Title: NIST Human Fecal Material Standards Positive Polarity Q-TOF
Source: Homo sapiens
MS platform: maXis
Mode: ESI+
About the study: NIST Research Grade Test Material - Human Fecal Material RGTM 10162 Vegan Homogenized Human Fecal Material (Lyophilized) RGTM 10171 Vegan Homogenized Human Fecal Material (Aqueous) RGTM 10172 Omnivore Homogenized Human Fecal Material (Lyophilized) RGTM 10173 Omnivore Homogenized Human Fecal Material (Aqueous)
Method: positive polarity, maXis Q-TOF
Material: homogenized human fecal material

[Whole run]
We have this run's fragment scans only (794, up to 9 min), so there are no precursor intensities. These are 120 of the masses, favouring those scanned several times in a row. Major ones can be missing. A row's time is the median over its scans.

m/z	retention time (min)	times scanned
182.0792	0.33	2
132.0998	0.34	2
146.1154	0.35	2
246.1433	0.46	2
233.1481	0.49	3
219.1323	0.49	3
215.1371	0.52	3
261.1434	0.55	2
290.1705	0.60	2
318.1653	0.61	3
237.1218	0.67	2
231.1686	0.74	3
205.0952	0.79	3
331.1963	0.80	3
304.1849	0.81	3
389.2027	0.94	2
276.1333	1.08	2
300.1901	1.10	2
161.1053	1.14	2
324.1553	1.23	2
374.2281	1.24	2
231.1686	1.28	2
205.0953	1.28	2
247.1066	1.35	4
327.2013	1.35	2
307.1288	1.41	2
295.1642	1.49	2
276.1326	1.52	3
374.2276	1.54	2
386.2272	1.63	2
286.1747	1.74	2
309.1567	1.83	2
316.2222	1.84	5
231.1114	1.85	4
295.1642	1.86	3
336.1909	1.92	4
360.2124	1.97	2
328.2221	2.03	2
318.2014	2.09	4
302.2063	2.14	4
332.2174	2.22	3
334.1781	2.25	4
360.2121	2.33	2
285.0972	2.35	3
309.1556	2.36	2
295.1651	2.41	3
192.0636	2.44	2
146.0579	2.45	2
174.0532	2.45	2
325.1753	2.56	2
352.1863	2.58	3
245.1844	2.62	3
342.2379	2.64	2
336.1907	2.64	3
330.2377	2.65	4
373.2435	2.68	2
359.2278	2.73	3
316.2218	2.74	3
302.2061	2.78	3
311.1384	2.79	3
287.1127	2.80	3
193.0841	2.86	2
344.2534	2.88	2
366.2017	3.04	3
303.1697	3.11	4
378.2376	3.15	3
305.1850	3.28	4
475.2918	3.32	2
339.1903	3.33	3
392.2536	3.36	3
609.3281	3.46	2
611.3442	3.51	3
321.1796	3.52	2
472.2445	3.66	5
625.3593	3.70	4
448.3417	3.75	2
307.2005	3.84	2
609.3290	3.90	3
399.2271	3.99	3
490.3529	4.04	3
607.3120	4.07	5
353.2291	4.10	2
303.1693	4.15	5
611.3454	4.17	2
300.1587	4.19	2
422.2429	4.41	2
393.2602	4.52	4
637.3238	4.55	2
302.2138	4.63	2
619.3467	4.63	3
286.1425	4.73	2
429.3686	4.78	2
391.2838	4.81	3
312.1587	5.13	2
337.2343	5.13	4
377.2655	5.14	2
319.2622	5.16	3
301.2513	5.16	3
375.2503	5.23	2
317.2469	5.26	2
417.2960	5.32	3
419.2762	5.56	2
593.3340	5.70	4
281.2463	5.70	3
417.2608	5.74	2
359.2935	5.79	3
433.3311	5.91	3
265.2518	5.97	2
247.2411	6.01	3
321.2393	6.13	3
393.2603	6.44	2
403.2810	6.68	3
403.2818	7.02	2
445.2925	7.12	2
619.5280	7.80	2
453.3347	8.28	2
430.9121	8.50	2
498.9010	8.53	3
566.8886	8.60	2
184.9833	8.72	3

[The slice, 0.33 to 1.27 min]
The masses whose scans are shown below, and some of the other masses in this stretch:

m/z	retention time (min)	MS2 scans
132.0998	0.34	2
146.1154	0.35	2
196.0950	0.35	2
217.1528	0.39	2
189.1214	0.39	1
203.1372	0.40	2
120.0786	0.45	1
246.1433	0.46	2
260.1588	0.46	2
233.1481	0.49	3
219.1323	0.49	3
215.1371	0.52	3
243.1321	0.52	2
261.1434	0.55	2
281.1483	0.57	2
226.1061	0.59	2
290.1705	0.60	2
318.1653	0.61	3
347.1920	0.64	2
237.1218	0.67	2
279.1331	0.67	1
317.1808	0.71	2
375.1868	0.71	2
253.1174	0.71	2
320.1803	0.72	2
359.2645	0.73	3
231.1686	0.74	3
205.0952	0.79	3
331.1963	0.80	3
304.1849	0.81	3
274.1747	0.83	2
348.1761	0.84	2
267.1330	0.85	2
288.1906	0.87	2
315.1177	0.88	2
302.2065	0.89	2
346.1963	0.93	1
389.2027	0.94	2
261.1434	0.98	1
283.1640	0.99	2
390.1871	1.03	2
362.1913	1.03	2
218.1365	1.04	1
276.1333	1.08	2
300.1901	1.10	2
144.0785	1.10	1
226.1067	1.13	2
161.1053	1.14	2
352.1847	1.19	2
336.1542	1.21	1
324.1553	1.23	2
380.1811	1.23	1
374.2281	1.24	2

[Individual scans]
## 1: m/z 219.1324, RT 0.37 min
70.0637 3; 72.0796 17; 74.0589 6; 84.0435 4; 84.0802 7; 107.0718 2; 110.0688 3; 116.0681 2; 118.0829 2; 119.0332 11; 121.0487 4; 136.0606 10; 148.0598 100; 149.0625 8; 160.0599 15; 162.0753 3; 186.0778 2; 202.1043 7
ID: Ion formula C9H19N2O4+; adduct and structure open. Class: Carboxylic acids and derivatives. A better scan would help confirm this.
Peak formulas, by exact mass: m/z 72.0796 C4H10N+; m/z 74.0589 C3H8NO+; m/z 84.0802 C5H10N+; m/z 119.0332 C4H7O4+; m/z 136.0606 C4H10NO4+; m/z 148.0598 C5H10NO4+; m/z 160.0599 C6H10NO4+; m/z 202.1043 C9H16NO4+

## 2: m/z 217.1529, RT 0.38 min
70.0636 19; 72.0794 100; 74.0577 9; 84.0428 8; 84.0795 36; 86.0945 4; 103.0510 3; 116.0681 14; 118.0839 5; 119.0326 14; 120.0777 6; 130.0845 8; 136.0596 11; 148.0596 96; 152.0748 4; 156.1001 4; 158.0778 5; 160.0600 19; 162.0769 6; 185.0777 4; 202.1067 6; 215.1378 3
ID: Ion C10H21N2O3+, likely [M+H]+ of C10H20N2O3; structure open. Class: Carboxylic acids and derivatives.
Peak formulas, by exact mass: m/z 70.0636 C4H8N+; m/z 72.0794 C4H10N+; m/z 74.0577 C3H8NO+; m/z 84.0428 C4H6NO+; m/z 84.0795 C5H10N+; m/z 86.0945 C5H12N+; m/z 116.0681 C5H10NO2+; m/z 118.0839 C5H12NO2+; m/z 130.0845 C6H12NO2+; m/z 158.0778 C7H12NO3+

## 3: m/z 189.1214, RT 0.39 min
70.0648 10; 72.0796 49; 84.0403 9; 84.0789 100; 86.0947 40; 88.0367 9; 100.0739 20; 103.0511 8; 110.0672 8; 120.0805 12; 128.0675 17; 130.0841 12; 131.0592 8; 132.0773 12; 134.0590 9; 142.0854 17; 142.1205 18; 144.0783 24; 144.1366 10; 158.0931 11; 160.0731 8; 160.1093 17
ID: Ion formula probably C8H17N2O3+.
Peak formulas, by exact mass: m/z 70.0648 C4H8N+; m/z 72.0796 C4H10N+; m/z 84.0789 C5H10N+; m/z 86.0947 C5H12N+; m/z 88.0367 C3H6NO2+; m/z 100.0739 C5H10NO+; m/z 128.0675 C6H10NO2+; m/z 130.0841 C6H12NO2+; m/z 142.0854 C7H12NO2+
Chance of each structure for C8H16N2O3 [M+H]+: N-alpha-acetyllysine, CC(=O)NC(CCCCN)C(=O)O 0.11; Ala-Val, CC(N)C(=O)NC(C(=O)O)C(C)C 0.06; none of these 0.83

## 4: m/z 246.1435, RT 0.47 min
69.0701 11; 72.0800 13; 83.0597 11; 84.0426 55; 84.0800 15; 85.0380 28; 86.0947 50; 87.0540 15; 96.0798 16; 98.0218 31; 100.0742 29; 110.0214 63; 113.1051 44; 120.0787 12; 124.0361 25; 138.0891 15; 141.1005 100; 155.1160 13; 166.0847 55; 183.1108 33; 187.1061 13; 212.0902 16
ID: [M+H]+ of C10H19N3O4; a weak lead is Asn-Leu, CC(C)CC(NC(=O)C(N)CC(N)=O)C(=O)O or something close to it. Class: Carboxylic acids and derivatives.
Peak formulas, by exact mass: m/z 69.0701 C5H9+; m/z 72.0800 C4H10N+; m/z 83.0597 C4H7N2+; m/z 84.0426 C4H6NO+; m/z 84.0800 C5H10N+; m/z 85.0380 C3H5N2O+; m/z 86.0947 C5H12N+; m/z 87.0540 C3H7N2O+; m/z 96.0798 C6H10N+; m/z 98.0218 C4H4NO2+; m/z 100.0742 C5H10NO+; m/z 110.0214 C5H4NO2+; m/z 113.1051 C6H13N2+; m/z 124.0361 C6H6NO2+; m/z 138.0891 C8H12NO+; m/z 141.1005 C7H13N2O+; m/z 155.1160 C8H15N2O+; m/z 166.0847 C9H12NO2+; m/z 183.1108 C9H15N2O2+; m/z 187.1061 C8H15N2O3+

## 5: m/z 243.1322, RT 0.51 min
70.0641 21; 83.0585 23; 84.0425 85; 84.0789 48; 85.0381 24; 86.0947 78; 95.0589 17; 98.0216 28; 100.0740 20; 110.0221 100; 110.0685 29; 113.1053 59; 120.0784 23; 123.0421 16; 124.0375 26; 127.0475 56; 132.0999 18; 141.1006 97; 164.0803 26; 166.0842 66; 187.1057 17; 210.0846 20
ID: Ion formula C11H19N2O4+; adduct and structure open. A better scan would help confirm this.
Peak formulas, by exact mass: m/z 70.0641 C4H8N+; m/z 83.0585 C4H7N2+; m/z 84.0425 C4H6NO+; m/z 84.0789 C5H10N+; m/z 85.0381 C3H5N2O+; m/z 86.0947 C5H12N+; m/z 95.0589 C5H7N2+; m/z 98.0216 C4H4NO2+; m/z 100.0740 C5H10NO+; m/z 110.0221 C5H4NO2+; m/z 113.1053 C6H13N2+; m/z 123.0421 C7H7O2+; m/z 124.0375 C6H6NO2+; m/z 127.0475 C5H7N2O2+; m/z 132.0999 C6H14NO2+; m/z 141.1006 C7H13N2O+; m/z 166.0842 C9H12NO2+; m/z 187.1057 C8H15N2O3+

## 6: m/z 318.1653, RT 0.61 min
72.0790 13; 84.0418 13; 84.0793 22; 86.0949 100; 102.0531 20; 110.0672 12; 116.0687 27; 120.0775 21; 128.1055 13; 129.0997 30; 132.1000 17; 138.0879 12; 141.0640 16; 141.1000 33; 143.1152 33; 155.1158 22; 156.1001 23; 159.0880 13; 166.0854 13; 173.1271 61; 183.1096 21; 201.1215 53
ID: Ion C13H24N3O6+, likely [M+H]+ of C13H23N3O6; structure open.
Peak formulas, by exact mass: m/z 72.0790 C4H10N+; m/z 84.0418 C4H6NO+; m/z 84.0793 C5H10N+; m/z 86.0949 C5H12N+; m/z 102.0531 C4H8NO2+; m/z 116.0687 C5H10NO2+; m/z 128.1055 C7H14NO+; m/z 129.0997 C6H13N2O+; m/z 132.1000 C6H14NO2+; m/z 138.0879 C8H12NO+; m/z 141.0640 C6H9N2O2+; m/z 141.1000 C7H13N2O+; m/z 143.1152 C7H15N2O+; m/z 155.1158 C8H15N2O+; m/z 156.1001 C8H14NO2+; m/z 166.0854 C9H12NO2+; m/z 173.1271 C8H17N2O2+; m/z 183.1096 C9H15N2O2+; m/z 201.1215 C9H17N2O3+
Chance of each structure for C13H23N3O6 [M+H]+: Leu-Asp-Ala, CC(C)CC(N)C(=O)NC(CC(=O)O)C(=O)NC(C)C(=O)O 0.08; Gly-Glu-Ile, CCC(C)C(NC(=O)C(CCC(=O)O)NC(=O)CN)C(=O)O 0.05; none of these 0.87

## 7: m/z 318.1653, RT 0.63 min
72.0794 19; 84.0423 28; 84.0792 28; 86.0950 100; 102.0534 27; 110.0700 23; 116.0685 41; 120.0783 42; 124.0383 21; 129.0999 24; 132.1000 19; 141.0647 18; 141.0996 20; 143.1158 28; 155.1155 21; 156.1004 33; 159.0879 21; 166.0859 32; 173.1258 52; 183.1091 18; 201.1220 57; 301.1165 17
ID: Ion formula probably C13H24N3O6+. A better scan would help confirm this.
Peak formulas, by exact mass: m/z 72.0794 C4H10N+; m/z 84.0423 C4H6NO+; m/z 84.0792 C5H10N+; m/z 86.0950 C5H12N+; m/z 102.0534 C4H8NO2+; m/z 110.0700 C5H8N3+; m/z 116.0685 C5H10NO2+; m/z 124.0383 C6H6NO2+; m/z 129.0999 C6H13N2O+; m/z 132.1000 C6H14NO2+; m/z 141.0647 C6H9N2O2+; m/z 141.0996 C7H13N2O+; m/z 143.1158 C7H15N2O+; m/z 155.1155 C8H15N2O+; m/z 156.1004 C8H14NO2+; m/z 166.0859 C9H12NO2+; m/z 173.1258 C8H17N2O2+; m/z 183.1091 C9H15N2O2+; m/z 201.1220 C9H17N2O3+

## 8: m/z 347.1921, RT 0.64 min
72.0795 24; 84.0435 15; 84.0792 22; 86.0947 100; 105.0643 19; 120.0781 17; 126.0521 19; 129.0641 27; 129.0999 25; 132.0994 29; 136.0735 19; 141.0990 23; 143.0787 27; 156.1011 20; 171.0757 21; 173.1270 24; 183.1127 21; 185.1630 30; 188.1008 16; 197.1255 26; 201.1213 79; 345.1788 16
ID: Fragments with one fitting formula: 86.0947 C5H12N+, 84.0792 C5H10N+, 72.0795 C4H10N+. Possible markers: 86.0947 (leucine or isoleucine immonium), 84.0792 (lysine or pipecolate immonium). No formula scored well. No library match.

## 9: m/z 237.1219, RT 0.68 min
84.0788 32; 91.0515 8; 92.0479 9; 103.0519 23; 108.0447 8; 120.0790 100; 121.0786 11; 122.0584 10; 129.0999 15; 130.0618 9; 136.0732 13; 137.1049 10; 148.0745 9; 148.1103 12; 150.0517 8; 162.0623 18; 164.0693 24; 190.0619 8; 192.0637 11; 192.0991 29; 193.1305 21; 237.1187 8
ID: Ion C12H17N2O3+, likely [M+H]+ of C12H16N2O3; structure open.
Peak formulas, by exact mass: m/z 84.0788 C5H10N+; m/z 91.0515 C7H7+; m/z 92.0479 C6H6N+; m/z 103.0519 C8H7+; m/z 108.0447 C6H6NO+; m/z 122.0584 C7H8NO+; m/z 129.0999 C6H13N2O+; m/z 130.0618 C9H8N+; m/z 136.0732 C8H10NO+; m/z 137.1049 C8H13N2+; m/z 148.0745 C9H10NO+; m/z 148.1103 C10H14N+; m/z 150.0517 C8H8NO2+; m/z 164.0693 C9H10NO2+; m/z 192.0637 C10H10NO3+; m/z 192.0991 C11H14NO2+; m/z 193.1305 C11H17N2O+; m/z 237.1187 C12H17N2O3+ precursor

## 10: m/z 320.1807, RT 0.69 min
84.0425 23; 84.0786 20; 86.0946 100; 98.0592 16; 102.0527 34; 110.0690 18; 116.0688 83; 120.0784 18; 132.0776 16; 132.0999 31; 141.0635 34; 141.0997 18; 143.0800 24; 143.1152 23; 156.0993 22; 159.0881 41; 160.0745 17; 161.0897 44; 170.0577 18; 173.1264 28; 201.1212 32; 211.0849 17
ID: Ion C13H26N3O6+, likely [M+H]+ of C13H25N3O6; structure open.
Peak formulas, by exact mass: m/z 84.0425 C4H6NO+; m/z 84.0786 C5H10N+; m/z 86.0946 C5H12N+; m/z 98.0592 C5H8NO+; m/z 102.0527 C4H8NO2+; m/z 110.0690 C5H8N3+; m/z 116.0688 C5H10NO2+; m/z 132.0776 C9H10N+; m/z 132.0999 C6H14NO2+; m/z 141.0635 C6H9N2O2+; m/z 141.0997 C7H13N2O+; m/z 143.0800 C6H11N2O2+; m/z 143.1152 C7H15N2O+; m/z 156.0993 C8H14NO2+; m/z 159.0881 C10H11N2+; m/z 160.0745 C10H10NO+; m/z 161.0897 C6H13N2O3+; m/z 170.0577 C11H8NO+; m/z 173.1264 C8H17N2O2+; m/z 201.1212 C9H17N2O3+
Chance of each structure for C13H25N3O6 [M+H]+: Ser-Thr-Ile, CCC(C)C(NC(=O)C(NC(=O)C(N)CO)C(C)O)C(=O)O 0.14; Ser-Thr-Leu, CC(C)CC(NC(=O)C(NC(=O)C(N)CO)C(C)O)C(=O)O 0.10; none of these 0.76

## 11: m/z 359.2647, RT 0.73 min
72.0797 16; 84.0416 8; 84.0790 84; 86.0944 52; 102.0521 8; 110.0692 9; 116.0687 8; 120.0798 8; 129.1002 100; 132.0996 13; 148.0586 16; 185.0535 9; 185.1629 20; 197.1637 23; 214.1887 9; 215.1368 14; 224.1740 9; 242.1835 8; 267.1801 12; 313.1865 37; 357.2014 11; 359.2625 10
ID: Ion formula probably C17H35N4O4+.
Peak formulas, by exact mass: m/z 72.0797 C4H10N+; m/z 84.0790 C5H10N+; m/z 86.0944 C5H12N+; m/z 110.0692 C5H8N3+; m/z 116.0687 C5H10NO2+; m/z 129.1002 C6H13N2O+; m/z 132.0996 C6H14NO2+; m/z 148.0586 C5H10NO4+; m/z 185.0535 C7H9N2O4+; m/z 185.1629 C10H21N2O+; m/z 197.1637 C11H21N2O+; m/z 214.1887 C11H24N3O+; m/z 215.1368 C10H19N2O3+; m/z 224.1740 C12H22N3O+; m/z 242.1835 C12H24N3O2+; m/z 359.2625 C17H35N4O4+ precursor
Chance of each structure for C17H34N4O4 [M+H]+: Lys-Leu-Val, CC(C)CC(NC(=O)C(N)CCCCN)C(=O)NC(C(=O)O)C(C)C 0.15; Lys-Ile-Val, CCC(C)C(NC(=O)C(N)CCCCN)C(=O)NC(C(=O)O)C(C)C 0.11; Lys-Val-Ile, CCC(C)C(NC(=O)C(NC(=O)C(N)CCCCN)C(C)C)C(=O)O 0.04; none of these 0.70

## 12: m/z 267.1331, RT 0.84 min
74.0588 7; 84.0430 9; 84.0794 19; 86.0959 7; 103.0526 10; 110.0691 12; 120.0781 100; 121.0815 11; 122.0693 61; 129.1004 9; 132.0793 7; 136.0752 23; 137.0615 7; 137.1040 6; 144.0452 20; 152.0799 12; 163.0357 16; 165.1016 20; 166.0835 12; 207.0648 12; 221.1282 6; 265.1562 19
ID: [M+H]+ of C13H18N2O4; a weak lead is H-Thr-Phe-OH, CC(O)C(N)C(=O)NC(Cc1ccccc1)C(=O)O or something close to it.
Peak formulas, by exact mass: m/z 74.0588 C3H8NO+; m/z 84.0430 C4H6NO+; m/z 84.0794 C5H10N+; m/z 86.0959 C5H12N+; m/z 103.0526 C8H7+; m/z 129.1004 C6H13N2O+; m/z 132.0793 C9H10N+; m/z 136.0752 C8H10NO+; m/z 137.1040 C8H13N2+; m/z 163.0357 C9H7O3+; m/z 165.1016 C9H13N2O+; m/z 166.0835 C9H12NO2+; m/z 207.0648 C11H11O4+; m/z 221.1282 C12H17N2O2+
Chance of each structure for C13H18N2O4 [M+H]+: H-Thr-Phe-OH, CC(O)C(N)C(=O)NC(Cc1ccccc1)C(=O)O 0.24; none of these 0.76

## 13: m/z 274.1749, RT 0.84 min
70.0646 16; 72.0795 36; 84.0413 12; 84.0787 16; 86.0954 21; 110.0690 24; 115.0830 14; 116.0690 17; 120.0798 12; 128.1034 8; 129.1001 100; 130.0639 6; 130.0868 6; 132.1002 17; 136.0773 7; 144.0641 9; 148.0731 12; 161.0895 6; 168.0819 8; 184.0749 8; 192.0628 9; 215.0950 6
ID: Ion formula probably C12H24N3O4+. A better scan would help confirm this.
Peak formulas, by exact mass: m/z 70.0646 C4H8N+; m/z 72.0795 C4H10N+; m/z 84.0787 C5H10N+; m/z 86.0954 C5H12N+; m/z 110.0690 C5H8N3+; m/z 116.0690 C5H10NO2+; m/z 129.1001 C6H13N2O+; m/z 130.0639 C9H8N+; m/z 132.1002 C6H14NO2+; m/z 144.0641 C6H10NO3+; m/z 148.0731 C9H10NO+; m/z 161.0895 C6H13N2O3+

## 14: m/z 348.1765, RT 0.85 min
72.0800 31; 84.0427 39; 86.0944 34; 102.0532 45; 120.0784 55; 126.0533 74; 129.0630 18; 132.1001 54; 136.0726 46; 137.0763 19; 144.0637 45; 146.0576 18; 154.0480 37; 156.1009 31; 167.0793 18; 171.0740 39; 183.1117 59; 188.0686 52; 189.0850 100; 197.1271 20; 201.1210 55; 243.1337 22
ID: Ion C14H26N3O7+, likely [M+H]+ of C14H25N3O7; structure open.
Peak formulas, by exact mass: m/z 72.0800 C4H10N+; m/z 84.0427 C4H6NO+; m/z 86.0944 C5H12N+; m/z 102.0532 C4H8NO2+; m/z 126.0533 C6H8NO2+; m/z 129.0630 C5H9N2O2+; m/z 132.1001 C6H14NO2+; m/z 136.0726 C8H10NO+; m/z 144.0637 C6H10NO3+; m/z 146.0576 C9H8NO+; m/z 154.0480 C7H8NO3+; m/z 156.1009 C8H14NO2+; m/z 167.0793 C8H11N2O2+; m/z 171.0740 C7H11N2O3+; m/z 183.1117 C9H15N2O2+; m/z 188.0686 C11H10NO2+; m/z 189.0850 C7H13N2O4+; m/z 197.1271 C10H17N2O2+; m/z 201.1210 C9H17N2O3+; m/z 243.1337 C11H19N2O4+
Chance of each structure for C14H25N3O7 [M+H]+: Ser-Glu-Ile, CCC(C)C(NC(=O)C(CCC(=O)O)NC(=O)C(N)CO)C(=O)O 0.15; Ser-Glu-Leu, CC(C)CC(NC(=O)C(CCC(=O)O)NC(=O)C(N)CO)C(=O)O 0.07; none of these 0.78

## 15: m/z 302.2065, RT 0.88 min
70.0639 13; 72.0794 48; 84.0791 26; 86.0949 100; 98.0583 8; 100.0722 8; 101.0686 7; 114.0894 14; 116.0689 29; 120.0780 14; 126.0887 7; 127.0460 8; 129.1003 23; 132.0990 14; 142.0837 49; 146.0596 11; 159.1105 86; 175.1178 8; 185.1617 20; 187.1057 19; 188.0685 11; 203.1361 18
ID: Ion formula probably C14H28N3O4+. A better scan would help confirm this.
Peak formulas, by exact mass: m/z 70.0639 C4H8N+; m/z 72.0794 C4H10N+; m/z 84.0791 C5H10N+; m/z 86.0949 C5H12N+; m/z 98.0583 C5H8NO+; m/z 101.0686 C4H9N2O+; m/z 114.0894 C6H12NO+; m/z 116.0689 C5H10NO2+; m/z 126.0887 C7H12NO+; m/z 129.1003 C6H13N2O+; m/z 132.0990 C6H14NO2+; m/z 142.0837 C7H12NO2+; m/z 146.0596 C9H8NO+; m/z 159.1105 C7H15N2O2+; m/z 185.1617 C10H21N2O+; m/z 187.1057 C8H15N2O3+; m/z 203.1361 C9H19N2O3+

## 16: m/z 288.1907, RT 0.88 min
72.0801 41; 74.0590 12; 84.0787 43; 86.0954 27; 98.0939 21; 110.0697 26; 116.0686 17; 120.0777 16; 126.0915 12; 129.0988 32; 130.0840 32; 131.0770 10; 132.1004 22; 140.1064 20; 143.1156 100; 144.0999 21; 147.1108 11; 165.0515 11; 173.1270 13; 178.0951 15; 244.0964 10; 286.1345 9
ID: Ion C13H26N3O4+, likely [M+H]+ of C13H25N3O4; structure open. A better scan would help confirm this.
Peak formulas, by exact mass: m/z 72.0801 C4H10N+; m/z 74.0590 C3H8NO+; m/z 84.0787 C5H10N+; m/z 86.0954 C5H12N+; m/z 98.0939 C6H12N+; m/z 110.0697 C5H8N3+; m/z 116.0686 C5H10NO2+; m/z 126.0915 C7H12NO+; m/z 130.0840 C6H12NO2+; m/z 132.1004 C6H14NO2+; m/z 140.1064 C8H14NO+; m/z 143.1156 C7H15N2O+; m/z 144.0999 C7H14NO2+; m/z 147.1108 C6H15N2O2+; m/z 173.1270 C8H17N2O2+
Chance of each structure for C13H25N3O4 [M+H]+: Gly-Ile-Val, CCC(C)C(NC(=O)CN)C(=O)NC(C(=O)O)C(C)C 0.07; Gly-Val-Ile, CCC(C)C(NC(=O)C(NC(=O)CN)C(C)C)C(=O)O 0.05; Gly-Leu-Val, CC(C)CC(NC(=O)CN)C(=O)NC(C(=O)O)C(C)C 0.03; none of these 0.85

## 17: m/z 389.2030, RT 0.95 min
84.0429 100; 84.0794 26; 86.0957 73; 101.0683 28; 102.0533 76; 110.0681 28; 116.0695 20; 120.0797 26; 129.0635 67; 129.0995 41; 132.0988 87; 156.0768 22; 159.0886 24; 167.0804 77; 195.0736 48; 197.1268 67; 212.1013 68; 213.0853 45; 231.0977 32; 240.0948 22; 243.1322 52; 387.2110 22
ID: [M+H]+ of C16H28N4O7; a weak lead is Glu-Gln-Leu, CC(C)CC(NC(=O)C(CCC(N)=O)NC(=O)C(N)CCC(=O)O)C(=O)O or something close to it.
Peak formulas, by exact mass: m/z 84.0429 C4H6NO+; m/z 84.0794 C5H10N+; m/z 86.0957 C5H12N+; m/z 101.0683 C4H9N2O+; m/z 102.0533 C4H8NO2+; m/z 110.0681 C5H8N3+; m/z 116.0695 C5H10NO2+; m/z 129.0635 C5H9N2O2+; m/z 129.0995 C6H13N2O+; m/z 159.0886 C10H11N2+; m/z 167.0804 C8H11N2O2+; m/z 195.0736 C9H11N2O3+; m/z 197.1268 C10H17N2O2+; m/z 212.1013 C9H14N3O3+; m/z 213.0853 C9H13N2O4+; m/z 240.0948 C10H14N3O4+; m/z 243.1322 C11H19N2O4+
Chance of each structure for C16H28N4O7 [M+H]+: Glu-Gln-Leu, CC(C)CC(NC(=O)C(CCC(N)=O)NC(=O)C(N)CCC(=O)O)C(=O)O 0.18; Gln-Glu-Ile, CCC(C)C(NC(=O)C(CCC(=O)O)NC(=O)C(N)CCC(N)=O)C(=O)O 0.06; Gln-Glu-Leu, CC(C)CC(NC(=O)C(CCC(=O)O)NC(=O)C(N)CCC(N)=O)C(=O)O 0.05; Glu-Gln-Ile, CCC(C)C(NC(=O)C(CCC(N)=O)NC(=O)C(N)CCC(=O)O)C(=O)O 0.04; none of these 0.67

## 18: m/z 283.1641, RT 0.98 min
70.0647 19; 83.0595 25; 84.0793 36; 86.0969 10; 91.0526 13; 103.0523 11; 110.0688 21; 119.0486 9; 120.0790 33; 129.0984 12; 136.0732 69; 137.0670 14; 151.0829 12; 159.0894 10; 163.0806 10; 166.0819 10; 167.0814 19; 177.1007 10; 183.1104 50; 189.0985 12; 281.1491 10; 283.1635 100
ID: Ion formula probably C14H23N2O4+. A better scan would help confirm this.
Peak formulas, by exact mass: m/z 70.0647 C4H8N+; m/z 83.0595 C4H7N2+; m/z 84.0793 C5H10N+; m/z 86.0969 C5H12N+; m/z 91.0526 C7H7+; m/z 103.0523 C8H7+; m/z 119.0486 C8H7O+; m/z 136.0732 C8H10NO+; m/z 167.0814 C8H11N2O2+; m/z 177.1007 C10H13N2O+; m/z 183.1104 C9H15N2O2+; m/z 189.0985 C11H13N2O+; m/z 283.1635 C14H23N2O4+ precursor

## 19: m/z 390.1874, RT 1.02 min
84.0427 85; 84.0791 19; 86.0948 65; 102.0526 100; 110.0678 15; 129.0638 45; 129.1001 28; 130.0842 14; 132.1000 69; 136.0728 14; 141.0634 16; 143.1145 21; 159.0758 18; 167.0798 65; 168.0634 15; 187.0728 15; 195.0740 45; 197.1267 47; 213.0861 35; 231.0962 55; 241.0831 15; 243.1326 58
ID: [M+H]+ of C16H27N3O8; a weak lead is Glu-Glu-Ile, CCC(C)C(NC(=O)C(CCC(=O)O)NC(=O)C(N)CCC(=O)O)C(=O)O or something close to it.
Peak formulas, by exact mass: m/z 84.0427 C4H6NO+; m/z 84.0791 C5H10N+; m/z 86.0948 C5H12N+; m/z 102.0526 C4H8NO2+; m/z 129.0638 C5H9N2O2+; m/z 129.1001 C6H13N2O+; m/z 130.0842 C6H12NO2+; m/z 132.1000 C6H14NO2+; m/z 136.0728 C8H10NO+; m/z 141.0634 C6H9N2O2+; m/z 143.1145 C7H15N2O+; m/z 159.0758 C6H11N2O3+; m/z 167.0798 C8H11N2O2+; m/z 168.0634 C8H10NO3+; m/z 187.0728 C12H11O2+; m/z 195.0740 C9H11N2O3+; m/z 197.1267 C10H17N2O2+; m/z 241.0831 C15H13O3+; m/z 243.1326 C11H19N2O4+

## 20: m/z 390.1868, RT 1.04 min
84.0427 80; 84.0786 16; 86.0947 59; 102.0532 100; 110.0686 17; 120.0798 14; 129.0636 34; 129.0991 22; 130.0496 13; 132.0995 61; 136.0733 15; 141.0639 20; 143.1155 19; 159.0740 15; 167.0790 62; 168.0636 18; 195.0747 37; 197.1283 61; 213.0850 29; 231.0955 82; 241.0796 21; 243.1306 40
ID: Ion formula probably C16H28N3O8+.
Peak formulas, by exact mass: m/z 84.0427 C4H6NO+; m/z 84.0786 C5H10N+; m/z 86.0947 C5H12N+; m/z 102.0532 C4H8NO2+; m/z 110.0686 C5H8N3+; m/z 129.0636 C5H9N2O2+; m/z 129.0991 C6H13N2O+; m/z 130.0496 C5H8NO3+; m/z 132.0995 C6H14NO2+; m/z 136.0733 C8H10NO+; m/z 141.0639 C6H9N2O2+; m/z 143.1155 C7H15N2O+; m/z 159.0740 C6H11N2O3+; m/z 167.0790 C8H11N2O2+; m/z 168.0636 C8H10NO3+; m/z 195.0747 C9H11N2O3+; m/z 213.0850 C9H13N2O4+; m/z 231.0955 C9H15N2O5+; m/z 241.0796 C10H13N2O5+; m/z 243.1306 C11H19N2O4+
Chance of each structure for C16H27N3O8 [M+H]+: Glu-Glu-Leu, CC(C)CC(NC(=O)C(CCC(=O)O)NC(=O)C(N)CCC(=O)O)C(=O)O 0.08; Glu-Glu-Ile, CCC(C)C(NC(=O)C(CCC(=O)O)NC(=O)C(N)CCC(=O)O)C(=O)O 0.05; none of these 0.87

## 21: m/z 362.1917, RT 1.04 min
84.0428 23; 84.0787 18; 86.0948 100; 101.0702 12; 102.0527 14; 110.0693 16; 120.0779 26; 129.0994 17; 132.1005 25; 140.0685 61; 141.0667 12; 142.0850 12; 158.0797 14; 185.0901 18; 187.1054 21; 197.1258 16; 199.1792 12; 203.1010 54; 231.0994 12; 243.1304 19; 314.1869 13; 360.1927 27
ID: Ion C15H28N3O7+, likely [M+H]+ of C15H27N3O7; structure open.
Peak formulas, by exact mass: m/z 84.0428 C4H6NO+; m/z 84.0787 C5H10N+; m/z 86.0948 C5H12N+; m/z 101.0702 C4H9N2O+; m/z 102.0527 C4H8NO2+; m/z 110.0693 C5H8N3+; m/z 129.0994 C6H13N2O+; m/z 132.1005 C6H14NO2+; m/z 140.0685 C7H10NO2+; m/z 141.0667 C11H9+; m/z 142.0850 C7H12NO2+; m/z 158.0797 C7H12NO3+; m/z 185.0901 C8H13N2O3+; m/z 187.1054 C8H15N2O3+; m/z 197.1258 C10H17N2O2+; m/z 199.1792 C11H23N2O+; m/z 203.1010 C8H15N2O4+; m/z 231.0994 C14H15O3+; m/z 243.1304 C11H19N2O4+

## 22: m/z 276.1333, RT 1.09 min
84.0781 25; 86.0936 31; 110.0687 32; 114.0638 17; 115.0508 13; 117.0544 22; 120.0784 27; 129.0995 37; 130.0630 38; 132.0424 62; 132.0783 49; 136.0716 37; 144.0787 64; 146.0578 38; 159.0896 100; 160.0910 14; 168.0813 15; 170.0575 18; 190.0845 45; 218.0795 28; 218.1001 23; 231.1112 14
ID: Ion C14H18N3O3+, likely [M+H]+ of C14H17N3O3; structure open.
Peak formulas, by exact mass: m/z 84.0781 C5H10N+; m/z 86.0936 C5H12N+; m/z 110.0687 C5H8N3+; m/z 114.0638 C4H8N3O+; m/z 117.0544 C5H9O3+; m/z 129.0995 C6H13N2O+; m/z 130.0630 C9H8N+; m/z 132.0424 C8H6NO+; m/z 132.0783 C9H10N+; m/z 136.0716 C3H10N3O3+; m/z 144.0787 C10H10N+; m/z 146.0578 C9H8NO+; m/z 159.0896 C10H11N2+; m/z 170.0575 C11H8NO+; m/z 190.0845 C11H12NO2+; m/z 218.0795 C12H12NO3+; m/z 231.1112 C13H15N2O2+
Chance of each structure for C14H17N3O3 [M+H]+: tryptophylalanine, CC(NC(=O)C(N)Cc1c[nH]c2ccccc12)C(=O)O 0.39; Alanyl-tryptophan, CC(N)C(=O)NC(Cc1c[nH]c2ccccc12)C(=O)O 0.15; NC(Cc1c[nH]c2ccccc12)C(=O)NCCC(=O)O 0.03; none of these 0.43

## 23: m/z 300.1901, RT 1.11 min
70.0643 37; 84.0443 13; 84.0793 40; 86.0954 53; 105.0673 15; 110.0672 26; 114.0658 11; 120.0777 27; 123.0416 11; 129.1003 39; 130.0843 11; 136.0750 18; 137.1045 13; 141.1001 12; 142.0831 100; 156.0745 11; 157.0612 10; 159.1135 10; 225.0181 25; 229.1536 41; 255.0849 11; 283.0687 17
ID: Fragments with one fitting formula: 86.0954 C5H12N+, 84.0793 C5H10N+, 84.0443 C4H6NO+, 70.0643 C4H8N+. Possible markers: 86.0954 (leucine or isoleucine immonium), 84.0793 (lysine or pipecolate immonium), 70.0643 (proline immonium). Candidate ion formulas, none certain: C14H26N3O4+, score 0.27. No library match.

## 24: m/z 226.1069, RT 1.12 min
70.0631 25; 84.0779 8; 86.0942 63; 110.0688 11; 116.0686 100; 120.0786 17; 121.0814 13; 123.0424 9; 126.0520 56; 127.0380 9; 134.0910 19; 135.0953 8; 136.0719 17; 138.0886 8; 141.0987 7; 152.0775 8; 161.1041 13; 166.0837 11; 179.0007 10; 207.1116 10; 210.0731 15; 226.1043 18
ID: Ion formula probably C11H16NO4+.
Peak formulas, by exact mass: m/z 70.0631 C4H8N+; m/z 86.0942 C5H12N+; m/z 116.0686 C5H10NO2+; m/z 123.0424 C7H7O2+; m/z 126.0520 C6H8NO2+; m/z 127.0380 C6H7O3+; m/z 138.0886 C8H12NO+; m/z 166.0837 C9H12NO2+; m/z 210.0731 C10H12NO4+; m/z 226.1043 C11H16NO4+ precursor

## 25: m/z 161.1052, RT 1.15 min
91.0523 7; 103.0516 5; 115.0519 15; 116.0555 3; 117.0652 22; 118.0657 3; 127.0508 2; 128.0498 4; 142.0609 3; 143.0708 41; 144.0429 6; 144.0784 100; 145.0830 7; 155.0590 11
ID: Likely Tryptamine, NCCc1c[nH]c2ccccc12 (C10H12N2, [M+H]+). Class: Indoles and derivatives. A better scan would help confirm this.
Peak formulas, by exact mass: m/z 91.0523 C7H7+; m/z 103.0516 C8H7+; m/z 115.0519 C9H7+; m/z 144.0784 C10H10N+
Chance of each structure for C10H12N2 [M+H]+: Tryptamine, NCCc1c[nH]c2ccccc12 0.78; none of these 0.22

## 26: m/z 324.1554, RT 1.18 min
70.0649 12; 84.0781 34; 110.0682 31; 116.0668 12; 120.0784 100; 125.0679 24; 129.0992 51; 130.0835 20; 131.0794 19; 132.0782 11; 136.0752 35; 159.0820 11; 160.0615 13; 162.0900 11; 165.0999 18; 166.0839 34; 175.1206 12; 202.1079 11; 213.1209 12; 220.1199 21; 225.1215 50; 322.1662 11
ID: [M+H]+ of C15H21N3O5; a weak lead is Ser-Ala-Phe, CC(NC(=O)C(N)CO)C(=O)NC(Cc1ccccc1)C(=O)O or something close to it. A better scan would help confirm this.
Peak formulas, by exact mass: m/z 70.0649 C4H8N+; m/z 84.0781 C5H10N+; m/z 110.0682 C5H8N3+; m/z 125.0679 C6H9N2O+; m/z 129.0992 C6H13N2O+; m/z 130.0835 C6H12NO2+; m/z 131.0794 C5H11N2O2+; m/z 132.0782 C9H10N+; m/z 136.0752 C8H10NO+; m/z 162.0900 C10H12NO+; m/z 165.0999 C9H13N2O+; m/z 166.0839 C9H12NO2+; m/z 175.1206 C11H15N2+; m/z 213.1209 C10H17N2O3+; m/z 225.1215 C11H17N2O3+
Chance of each structure for C15H21N3O5 [M+H]+: Ser-Ala-Phe, CC(NC(=O)C(N)CO)C(=O)NC(Cc1ccccc1)C(=O)O 0.10; Ala-Ser-Phe, CC(N)C(=O)NC(CO)C(=O)NC(Cc1ccccc1)C(=O)O 0.05; none of these 0.85

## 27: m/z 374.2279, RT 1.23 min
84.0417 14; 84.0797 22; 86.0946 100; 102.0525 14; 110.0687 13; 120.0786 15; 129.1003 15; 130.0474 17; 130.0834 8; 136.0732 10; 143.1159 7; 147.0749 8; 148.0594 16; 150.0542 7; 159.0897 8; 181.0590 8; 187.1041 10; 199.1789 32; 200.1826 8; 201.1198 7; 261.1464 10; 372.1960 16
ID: Ion C17H32N3O6+, likely [M+H]+ of C17H31N3O6; structure open. A better scan would help confirm this.
Peak formulas, by exact mass: m/z 84.0417 C4H6NO+; m/z 84.0797 C5H10N+; m/z 86.0946 C5H12N+; m/z 102.0525 C4H8NO2+; m/z 110.0687 C5H8N3+; m/z 129.1003 C6H13N2O+; m/z 130.0474 C5H8NO3+; m/z 130.0834 C6H12NO2+; m/z 136.0732 C8H10NO+; m/z 143.1159 C7H15N2O+; m/z 147.0749 C5H11N2O3+; m/z 148.0594 C5H10NO4+; m/z 150.0542 C8H8NO2+; m/z 159.0897 C10H11N2+; m/z 181.0590 C8H9N2O3+; m/z 187.1041 C8H15N2O3+; m/z 199.1789 C11H23N2O+; m/z 201.1198 C9H17N2O3+; m/z 261.1464 C16H21O3+
Chance of each structure for C17H31N3O6 [M+H]+: Leu-Leu-Glu, CC(C)CC(N)C(=O)NC(CC(C)C)C(=O)NC(CCC(=O)O)C(=O)O 0.19; Ile-Ile-Glu, CCC(C)C(N)C(=O)NC(C(=O)NC(CCC(=O)O)C(=O)O)C(C)CC 0.09; Leu-Glu-Ile, CCC(C)C(NC(=O)C(CCC(=O)O)NC(=O)C(N)CC(C)C)C(=O)O 0.06; Leu-Ile-Glu, CCC(C)C(NC(=O)C(N)CC(C)C)C(=O)NC(CCC(=O)O)C(=O)O 0.06; Ile-Leu-Glu, CCC(C)C(N)C(=O)NC(CC(C)C)C(=O)NC(CCC(=O)O)C(=O)O 0.05; none of these 0.55

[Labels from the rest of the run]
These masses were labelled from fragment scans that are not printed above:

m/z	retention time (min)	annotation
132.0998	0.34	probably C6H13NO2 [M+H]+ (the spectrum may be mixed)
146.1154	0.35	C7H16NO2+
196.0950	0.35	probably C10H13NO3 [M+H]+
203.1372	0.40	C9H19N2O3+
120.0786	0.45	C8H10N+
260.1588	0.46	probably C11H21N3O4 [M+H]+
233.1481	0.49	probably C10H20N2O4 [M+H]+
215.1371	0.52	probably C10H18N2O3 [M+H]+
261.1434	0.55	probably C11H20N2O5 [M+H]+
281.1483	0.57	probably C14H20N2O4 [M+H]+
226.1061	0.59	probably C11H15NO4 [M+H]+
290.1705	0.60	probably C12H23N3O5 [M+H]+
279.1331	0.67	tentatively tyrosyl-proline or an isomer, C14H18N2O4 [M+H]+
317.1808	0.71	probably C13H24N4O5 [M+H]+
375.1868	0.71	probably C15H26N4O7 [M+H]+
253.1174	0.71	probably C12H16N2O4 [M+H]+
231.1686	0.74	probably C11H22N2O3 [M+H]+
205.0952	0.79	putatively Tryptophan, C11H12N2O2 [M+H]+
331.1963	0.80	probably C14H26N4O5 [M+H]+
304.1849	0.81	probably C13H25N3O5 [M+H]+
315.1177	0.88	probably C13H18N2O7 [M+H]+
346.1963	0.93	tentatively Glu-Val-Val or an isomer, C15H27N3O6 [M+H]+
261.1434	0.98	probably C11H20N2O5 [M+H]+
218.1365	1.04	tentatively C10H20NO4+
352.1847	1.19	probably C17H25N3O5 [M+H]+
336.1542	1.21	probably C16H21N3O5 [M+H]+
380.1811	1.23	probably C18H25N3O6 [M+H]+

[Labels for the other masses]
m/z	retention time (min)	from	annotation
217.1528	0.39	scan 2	probably C10H20N2O3 [M+H]+
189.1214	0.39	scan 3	tentatively C8H17N2O3+
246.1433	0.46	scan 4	tentatively Asn-Leu or an isomer, C10H19N3O4 [M+H]+
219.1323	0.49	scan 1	probably C9H19N2O4+
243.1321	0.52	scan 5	probably C11H19N2O4+
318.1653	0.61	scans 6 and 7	probably C13H23N3O6 [M+H]+
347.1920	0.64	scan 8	unknown
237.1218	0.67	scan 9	probably C12H16N2O3 [M+H]+
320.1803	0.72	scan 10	probably C13H25N3O6 [M+H]+
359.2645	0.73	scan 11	tentatively C17H35N4O4+
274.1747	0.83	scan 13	tentatively C12H24N3O4+
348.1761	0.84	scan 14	probably C14H25N3O7 [M+H]+
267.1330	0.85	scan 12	tentatively H-Thr-Phe-OH or an isomer, C13H18N2O4 [M+H]+
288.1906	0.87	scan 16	probably C13H25N3O4 [M+H]+
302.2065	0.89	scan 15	tentatively C14H28N3O4+
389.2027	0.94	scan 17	tentatively Glu-Gln-Leu or an isomer, C16H28N4O7 [M+H]+
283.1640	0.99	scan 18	tentatively C14H23N2O4+
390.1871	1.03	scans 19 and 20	tentatively Glu-Glu-Ile or an isomer, C16H27N3O8 [M+H]+
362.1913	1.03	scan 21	probably C15H27N3O7 [M+H]+
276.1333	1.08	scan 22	probably C14H17N3O3 [M+H]+
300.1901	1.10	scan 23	unknown
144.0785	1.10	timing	probably [M+H-NH3]+ of the molecule that gives 161.1053 (likely Tryptamine)
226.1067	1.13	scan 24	tentatively C11H16NO4+
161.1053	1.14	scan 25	likely Tryptamine, C10H12N2 [M+H]+
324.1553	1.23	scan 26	tentatively Ser-Ala-Phe or an isomer, C15H21N3O5 [M+H]+
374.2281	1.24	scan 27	probably C17H31N3O6 [M+H]+

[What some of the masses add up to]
- At 1.14 min, 2 masses probably come from one molecule, likely Tryptamine (C10H12N2): 161.1053 [M+H]+ and 144.0785 [M+H-NH3]+.